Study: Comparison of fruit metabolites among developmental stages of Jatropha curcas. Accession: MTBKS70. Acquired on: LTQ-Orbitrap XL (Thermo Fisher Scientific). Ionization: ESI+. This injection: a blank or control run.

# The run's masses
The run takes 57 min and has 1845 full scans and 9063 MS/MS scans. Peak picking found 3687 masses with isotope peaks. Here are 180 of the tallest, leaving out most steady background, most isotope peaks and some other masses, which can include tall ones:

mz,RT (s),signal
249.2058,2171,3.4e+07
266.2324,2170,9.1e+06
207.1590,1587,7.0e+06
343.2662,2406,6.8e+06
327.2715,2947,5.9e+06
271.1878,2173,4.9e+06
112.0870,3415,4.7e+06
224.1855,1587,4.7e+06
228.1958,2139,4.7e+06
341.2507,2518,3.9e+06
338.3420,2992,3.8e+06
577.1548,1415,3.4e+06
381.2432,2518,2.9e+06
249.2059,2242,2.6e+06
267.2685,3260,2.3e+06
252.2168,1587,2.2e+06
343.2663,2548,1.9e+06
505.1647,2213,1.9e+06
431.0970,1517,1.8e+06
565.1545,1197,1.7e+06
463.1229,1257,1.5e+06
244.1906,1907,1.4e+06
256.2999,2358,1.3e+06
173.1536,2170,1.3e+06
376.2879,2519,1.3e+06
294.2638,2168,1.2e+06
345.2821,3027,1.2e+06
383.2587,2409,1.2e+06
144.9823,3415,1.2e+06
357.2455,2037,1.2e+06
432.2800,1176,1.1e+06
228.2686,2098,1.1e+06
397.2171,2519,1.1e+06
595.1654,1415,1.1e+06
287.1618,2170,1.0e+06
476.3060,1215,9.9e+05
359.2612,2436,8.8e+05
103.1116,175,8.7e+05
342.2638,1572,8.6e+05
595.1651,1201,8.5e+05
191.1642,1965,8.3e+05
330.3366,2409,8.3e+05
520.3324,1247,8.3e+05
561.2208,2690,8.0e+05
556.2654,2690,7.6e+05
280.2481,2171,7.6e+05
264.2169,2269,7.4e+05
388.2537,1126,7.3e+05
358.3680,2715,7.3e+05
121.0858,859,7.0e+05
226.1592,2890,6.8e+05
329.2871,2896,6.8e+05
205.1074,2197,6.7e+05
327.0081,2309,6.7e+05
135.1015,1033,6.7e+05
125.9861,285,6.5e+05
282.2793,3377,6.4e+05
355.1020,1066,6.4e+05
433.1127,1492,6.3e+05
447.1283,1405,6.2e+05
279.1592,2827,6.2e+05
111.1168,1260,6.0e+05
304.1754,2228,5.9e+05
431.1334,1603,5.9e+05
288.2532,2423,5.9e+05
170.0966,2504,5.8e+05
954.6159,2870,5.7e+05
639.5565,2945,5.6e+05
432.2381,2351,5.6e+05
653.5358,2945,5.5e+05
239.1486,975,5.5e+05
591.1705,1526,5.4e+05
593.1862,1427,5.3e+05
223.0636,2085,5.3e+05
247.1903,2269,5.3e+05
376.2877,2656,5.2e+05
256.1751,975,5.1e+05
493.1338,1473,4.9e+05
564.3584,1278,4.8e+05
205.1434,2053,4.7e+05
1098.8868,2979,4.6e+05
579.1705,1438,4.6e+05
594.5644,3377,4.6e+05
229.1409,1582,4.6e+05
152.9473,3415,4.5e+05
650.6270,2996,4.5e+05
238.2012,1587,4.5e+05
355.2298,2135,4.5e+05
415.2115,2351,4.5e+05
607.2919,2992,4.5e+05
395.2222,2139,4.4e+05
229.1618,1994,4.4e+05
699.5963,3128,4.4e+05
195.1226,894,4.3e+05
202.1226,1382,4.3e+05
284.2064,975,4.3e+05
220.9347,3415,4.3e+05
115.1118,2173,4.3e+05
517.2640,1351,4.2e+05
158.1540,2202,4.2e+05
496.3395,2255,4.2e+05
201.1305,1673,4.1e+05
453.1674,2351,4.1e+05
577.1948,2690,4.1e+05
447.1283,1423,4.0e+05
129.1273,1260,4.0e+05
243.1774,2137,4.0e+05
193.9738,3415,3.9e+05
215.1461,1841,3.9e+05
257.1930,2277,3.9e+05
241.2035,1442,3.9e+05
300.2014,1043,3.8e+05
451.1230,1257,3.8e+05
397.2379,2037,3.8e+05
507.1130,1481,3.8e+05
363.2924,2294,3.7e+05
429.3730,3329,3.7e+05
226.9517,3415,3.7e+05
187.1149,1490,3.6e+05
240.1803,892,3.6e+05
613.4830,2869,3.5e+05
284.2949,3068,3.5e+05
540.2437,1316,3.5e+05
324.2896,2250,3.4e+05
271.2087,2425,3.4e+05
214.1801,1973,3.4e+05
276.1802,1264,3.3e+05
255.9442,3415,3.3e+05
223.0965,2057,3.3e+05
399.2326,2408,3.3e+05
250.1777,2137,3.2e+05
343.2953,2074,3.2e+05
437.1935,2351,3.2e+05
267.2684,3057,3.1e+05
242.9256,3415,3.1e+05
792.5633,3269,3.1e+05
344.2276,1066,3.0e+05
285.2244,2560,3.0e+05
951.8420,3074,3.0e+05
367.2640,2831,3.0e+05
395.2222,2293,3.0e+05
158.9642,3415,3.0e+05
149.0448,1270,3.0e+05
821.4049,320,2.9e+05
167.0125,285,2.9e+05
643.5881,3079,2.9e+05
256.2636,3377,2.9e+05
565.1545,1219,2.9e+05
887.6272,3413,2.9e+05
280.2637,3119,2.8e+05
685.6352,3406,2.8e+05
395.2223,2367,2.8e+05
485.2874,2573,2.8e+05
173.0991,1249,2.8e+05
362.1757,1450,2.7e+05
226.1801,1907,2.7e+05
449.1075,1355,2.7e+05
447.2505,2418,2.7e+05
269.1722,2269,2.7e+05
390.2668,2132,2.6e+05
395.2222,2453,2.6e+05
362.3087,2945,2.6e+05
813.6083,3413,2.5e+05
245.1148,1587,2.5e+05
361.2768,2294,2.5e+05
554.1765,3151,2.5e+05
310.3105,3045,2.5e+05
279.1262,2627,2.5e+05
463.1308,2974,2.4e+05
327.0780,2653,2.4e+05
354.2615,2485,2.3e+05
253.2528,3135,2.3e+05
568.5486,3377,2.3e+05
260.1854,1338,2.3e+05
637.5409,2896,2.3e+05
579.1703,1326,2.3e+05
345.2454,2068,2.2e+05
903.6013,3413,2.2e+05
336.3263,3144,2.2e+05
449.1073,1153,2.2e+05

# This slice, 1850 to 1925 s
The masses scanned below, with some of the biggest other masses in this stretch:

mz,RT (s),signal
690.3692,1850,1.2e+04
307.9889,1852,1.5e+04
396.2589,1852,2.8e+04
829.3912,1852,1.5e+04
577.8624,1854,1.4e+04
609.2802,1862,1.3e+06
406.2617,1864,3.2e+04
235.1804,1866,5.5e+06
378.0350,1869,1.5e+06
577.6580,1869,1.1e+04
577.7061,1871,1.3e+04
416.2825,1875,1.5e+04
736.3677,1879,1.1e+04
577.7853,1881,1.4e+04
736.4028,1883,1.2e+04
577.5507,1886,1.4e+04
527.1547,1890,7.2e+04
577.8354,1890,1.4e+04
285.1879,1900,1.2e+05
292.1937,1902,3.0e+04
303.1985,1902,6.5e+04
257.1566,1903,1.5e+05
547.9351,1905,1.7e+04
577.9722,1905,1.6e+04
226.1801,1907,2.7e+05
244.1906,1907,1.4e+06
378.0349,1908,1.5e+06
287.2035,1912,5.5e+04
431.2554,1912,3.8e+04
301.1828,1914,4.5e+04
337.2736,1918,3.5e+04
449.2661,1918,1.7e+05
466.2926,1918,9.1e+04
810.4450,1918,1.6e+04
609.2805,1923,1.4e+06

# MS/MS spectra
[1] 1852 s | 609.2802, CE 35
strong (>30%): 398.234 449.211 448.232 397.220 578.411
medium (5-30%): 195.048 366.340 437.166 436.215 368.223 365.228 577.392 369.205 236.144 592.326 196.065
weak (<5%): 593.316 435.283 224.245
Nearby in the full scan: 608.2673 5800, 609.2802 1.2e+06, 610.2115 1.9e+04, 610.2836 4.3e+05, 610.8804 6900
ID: [M+H]+ of C33H40N2O9; best candidate, uncertain: Reserpine, COC(=O)C1C2CC3c4[nH]c5cc(OC)ccc5c4CCN3CC2CC(OC(=O)c2cc(OC)c(OC)c(OC)c2)C1OC.
Ranked candidates for C33H40N2O9 [M+H]+:
  Reserpine, COC(=O)C1C2CC3c4[nH]c5cc(OC)ccc5c4CCN3CC2CC(OC(=O)c2cc(OC)c(OC)c(OC)c2)C1OC 0.56
  something else 0.44
Peak assignments:
  448.232: C24H34NO7+
  436.215: C26H30NO5+
  398.234: C24H32NO4+
  368.223: C23H30NO3+
  236.144: C17H18N+
  195.048: C6H11O7+

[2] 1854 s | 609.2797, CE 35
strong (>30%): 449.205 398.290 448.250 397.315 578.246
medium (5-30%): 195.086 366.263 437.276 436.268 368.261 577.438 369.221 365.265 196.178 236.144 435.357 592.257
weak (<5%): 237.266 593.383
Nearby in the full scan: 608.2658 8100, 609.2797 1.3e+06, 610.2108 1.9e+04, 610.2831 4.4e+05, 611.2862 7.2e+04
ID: Tentative composition C33H41N2O9+. A better scan would help confirm this.

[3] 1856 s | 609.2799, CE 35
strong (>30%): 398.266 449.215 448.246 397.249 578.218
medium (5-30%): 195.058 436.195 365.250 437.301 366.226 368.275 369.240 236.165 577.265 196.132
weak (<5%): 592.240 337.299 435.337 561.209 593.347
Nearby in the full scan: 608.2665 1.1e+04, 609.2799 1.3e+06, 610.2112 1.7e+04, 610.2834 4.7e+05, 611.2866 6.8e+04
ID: Tentative composition C33H41N2O9+. A better scan would help confirm this.
Peak assignments:
  436.195: C22H30NO8+
  366.226: C20H32NO5+
  365.250: C25H33O2+
  236.165: C14H22NO2+
  196.132: C11H18NO2+

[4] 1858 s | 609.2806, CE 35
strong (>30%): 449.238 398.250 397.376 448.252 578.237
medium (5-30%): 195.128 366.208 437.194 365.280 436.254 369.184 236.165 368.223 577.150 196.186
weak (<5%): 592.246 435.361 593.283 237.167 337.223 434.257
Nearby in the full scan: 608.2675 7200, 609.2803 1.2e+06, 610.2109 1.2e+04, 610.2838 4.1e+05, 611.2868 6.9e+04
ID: [M+H]+ of C33H40N2O9; best candidate, uncertain: Reserpine, COC(=O)C1C2CC3c4[nH]c5cc(OC)ccc5c4CCN3CC2CC(OC(=O)c2cc(OC)c(OC)c(OC)c2)C1OC. A better scan would help confirm this.
Ranked candidates for C33H40N2O9 [M+H]+:
  Reserpine, COC(=O)C1C2CC3c4[nH]c5cc(OC)ccc5c4CCN3CC2CC(OC(=O)c2cc(OC)c(OC)c(OC)c2)C1OC 0.53
  Methoserpidine, COC(=O)C1C2CC3c4[nH]c5ccc(OC)cc5c4CCN3CC2CC(OC(=O)c2cc(OC)c(OC)c(OC)c2)C1OC 0.15
  something else 0.32
Peak assignments:
  578.237: C32H36NO9+ (loss of CH5N)
  368.223: C23H30NO3+
  366.208: C23H28NO3+
  236.165: C14H22NO2+

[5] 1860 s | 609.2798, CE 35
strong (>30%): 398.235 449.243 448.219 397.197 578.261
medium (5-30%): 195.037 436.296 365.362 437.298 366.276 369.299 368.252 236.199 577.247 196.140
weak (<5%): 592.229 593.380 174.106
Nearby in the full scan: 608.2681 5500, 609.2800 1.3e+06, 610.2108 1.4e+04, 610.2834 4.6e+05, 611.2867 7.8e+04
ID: [M+H]+ of C33H40N2O9; best candidate, uncertain: Reserpine, COC(=O)C1C2CC3c4[nH]c5cc(OC)ccc5c4CCN3CC2CC(OC(=O)c2cc(OC)c(OC)c(OC)c2)C1OC. A better scan would help confirm this.
Ranked candidates for C33H40N2O9 [M+H]+:
  Reserpine, COC(=O)C1C2CC3c4[nH]c5cc(OC)ccc5c4CCN3CC2CC(OC(=O)c2cc(OC)c(OC)c(OC)c2)C1OC 0.53
  Methoserpidine, COC(=O)C1C2CC3c4[nH]c5ccc(OC)cc5c4CCN3CC2CC(OC(=O)c2cc(OC)c(OC)c(OC)c2)C1OC 0.15
  something else 0.32
Peak assignments:
  236.199: C15H26NO+

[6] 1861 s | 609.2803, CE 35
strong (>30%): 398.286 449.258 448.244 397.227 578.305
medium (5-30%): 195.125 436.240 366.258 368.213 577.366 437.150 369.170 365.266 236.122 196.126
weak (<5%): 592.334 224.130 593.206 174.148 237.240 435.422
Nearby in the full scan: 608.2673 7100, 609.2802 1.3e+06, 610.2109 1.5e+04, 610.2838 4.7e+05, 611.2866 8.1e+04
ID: [M+H]+ of C33H40N2O9; best candidate, uncertain: Reserpine, COC(=O)C1C2CC3c4[nH]c5cc(OC)ccc5c4CCN3CC2CC(OC(=O)c2cc(OC)c(OC)c(OC)c2)C1OC. A better scan would help confirm this.
Ranked candidates for C33H40N2O9 [M+H]+:
  Reserpine, COC(=O)C1C2CC3c4[nH]c5cc(OC)ccc5c4CCN3CC2CC(OC(=O)c2cc(OC)c(OC)c(OC)c2)C1OC 0.53
  Methoserpidine, COC(=O)C1C2CC3c4[nH]c5ccc(OC)cc5c4CCN3CC2CC(OC(=O)c2cc(OC)c(OC)c(OC)c2)C1OC 0.15
  something else 0.32
Peak assignments:
  449.258: C31H33N2O+
  398.286: C29H36N+
  397.227: C27H29N2O+
  369.170: C22H25O5+
  224.130: C12H18NO3+

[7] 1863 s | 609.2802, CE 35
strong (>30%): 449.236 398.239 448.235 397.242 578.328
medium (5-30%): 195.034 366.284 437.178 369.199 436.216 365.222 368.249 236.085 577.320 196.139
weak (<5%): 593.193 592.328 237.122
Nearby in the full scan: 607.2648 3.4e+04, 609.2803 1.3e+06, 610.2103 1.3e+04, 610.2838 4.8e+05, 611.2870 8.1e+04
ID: Tentative composition C33H41N2O9+. A better scan would help confirm this.

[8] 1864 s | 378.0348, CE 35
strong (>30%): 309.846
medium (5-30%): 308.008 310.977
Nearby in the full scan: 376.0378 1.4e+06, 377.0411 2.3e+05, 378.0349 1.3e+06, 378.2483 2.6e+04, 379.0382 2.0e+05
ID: Likely inorganic or metal-containing ion. A better scan would help confirm this.

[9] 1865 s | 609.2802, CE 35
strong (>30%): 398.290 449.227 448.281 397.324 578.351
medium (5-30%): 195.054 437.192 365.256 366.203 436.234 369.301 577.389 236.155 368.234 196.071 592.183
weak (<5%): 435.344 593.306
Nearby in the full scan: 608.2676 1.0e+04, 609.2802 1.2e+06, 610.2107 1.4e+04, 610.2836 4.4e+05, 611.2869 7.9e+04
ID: Tentative composition C33H41N2O9+. A better scan would help confirm this.
Peak assignments:
  449.227: C23H33N2O7+
  448.281: C29H38NO3+
  436.234: C23H34NO7+
  195.054: C12H7N2O+

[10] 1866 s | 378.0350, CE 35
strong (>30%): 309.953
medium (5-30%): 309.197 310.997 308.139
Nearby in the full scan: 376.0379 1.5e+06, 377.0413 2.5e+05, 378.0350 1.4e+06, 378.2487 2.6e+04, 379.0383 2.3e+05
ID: Likely inorganic or metal-containing ion. A better scan would help confirm this.

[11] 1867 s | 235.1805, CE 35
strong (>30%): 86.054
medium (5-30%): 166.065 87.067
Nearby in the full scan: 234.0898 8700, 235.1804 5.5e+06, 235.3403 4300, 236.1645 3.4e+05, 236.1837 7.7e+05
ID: Tentative composition C14H23N2O+. Some main peaks are unassigned, so the spectrum may be mixed.

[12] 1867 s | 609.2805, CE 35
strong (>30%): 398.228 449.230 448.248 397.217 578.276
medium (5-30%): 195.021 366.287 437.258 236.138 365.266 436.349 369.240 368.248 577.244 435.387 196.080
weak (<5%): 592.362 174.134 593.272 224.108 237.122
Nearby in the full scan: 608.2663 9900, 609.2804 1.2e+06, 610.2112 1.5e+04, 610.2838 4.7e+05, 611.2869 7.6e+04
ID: Tentative composition C33H41N2O9+. A better scan would help confirm this.
Peak assignments:
  448.248: C28H34NO4+
  437.258: C30H33N2O+
  196.080: C6H14NO6+

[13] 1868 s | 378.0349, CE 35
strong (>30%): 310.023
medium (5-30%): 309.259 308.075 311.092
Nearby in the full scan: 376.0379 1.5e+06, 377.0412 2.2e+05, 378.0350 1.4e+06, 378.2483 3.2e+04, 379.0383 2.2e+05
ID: Likely inorganic or metal-containing ion. A better scan would help confirm this.

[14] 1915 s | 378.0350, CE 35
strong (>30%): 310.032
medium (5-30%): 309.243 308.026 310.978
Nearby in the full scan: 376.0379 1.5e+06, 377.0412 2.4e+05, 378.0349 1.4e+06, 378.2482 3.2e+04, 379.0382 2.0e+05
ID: Likely inorganic or metal-containing ion. A better scan would help confirm this.

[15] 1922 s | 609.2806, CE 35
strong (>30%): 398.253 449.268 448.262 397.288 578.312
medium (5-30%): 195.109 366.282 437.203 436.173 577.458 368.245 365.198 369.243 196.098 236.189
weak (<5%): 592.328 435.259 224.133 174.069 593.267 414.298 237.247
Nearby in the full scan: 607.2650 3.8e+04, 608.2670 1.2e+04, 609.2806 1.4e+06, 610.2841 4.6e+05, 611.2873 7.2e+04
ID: Tentative composition C33H41N2O9+. A better scan would help confirm this.
Peak assignments:
  448.262: C32H34NO+
  369.243: C24H33O3+
  366.282: C25H36NO+
  196.098: C10H14NO3+

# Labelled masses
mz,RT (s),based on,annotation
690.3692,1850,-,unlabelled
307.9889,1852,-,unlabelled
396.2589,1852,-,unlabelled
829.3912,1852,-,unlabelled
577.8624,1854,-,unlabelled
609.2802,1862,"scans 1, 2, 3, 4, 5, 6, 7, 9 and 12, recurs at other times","tentatively Reserpine, C33H40N2O9 [M+H]+, often an added standard (perhaps background, or a peak's tail)"
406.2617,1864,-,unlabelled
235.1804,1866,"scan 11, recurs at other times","tentatively C14H23N2O+ (the spectrum may be mixed) (perhaps background, or a peak's tail)"
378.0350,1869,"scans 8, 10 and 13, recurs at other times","probably an inorganic or metal-containing ion (perhaps background, or a peak's tail)"
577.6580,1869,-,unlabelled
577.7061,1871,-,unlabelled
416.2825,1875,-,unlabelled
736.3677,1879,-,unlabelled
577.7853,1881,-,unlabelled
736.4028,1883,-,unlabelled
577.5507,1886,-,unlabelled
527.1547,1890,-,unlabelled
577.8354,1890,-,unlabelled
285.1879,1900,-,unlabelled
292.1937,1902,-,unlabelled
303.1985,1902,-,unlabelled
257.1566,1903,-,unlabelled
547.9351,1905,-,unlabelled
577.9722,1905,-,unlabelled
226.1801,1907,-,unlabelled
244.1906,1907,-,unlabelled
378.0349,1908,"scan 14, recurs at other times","probably an inorganic or metal-containing ion (perhaps background, or a peak's tail)"
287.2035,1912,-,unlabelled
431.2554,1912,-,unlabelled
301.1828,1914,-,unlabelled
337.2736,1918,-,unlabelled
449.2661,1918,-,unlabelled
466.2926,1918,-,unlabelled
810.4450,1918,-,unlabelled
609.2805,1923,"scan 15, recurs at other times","tentatively C33H41N2O9+ (perhaps background, or a peak's tail)"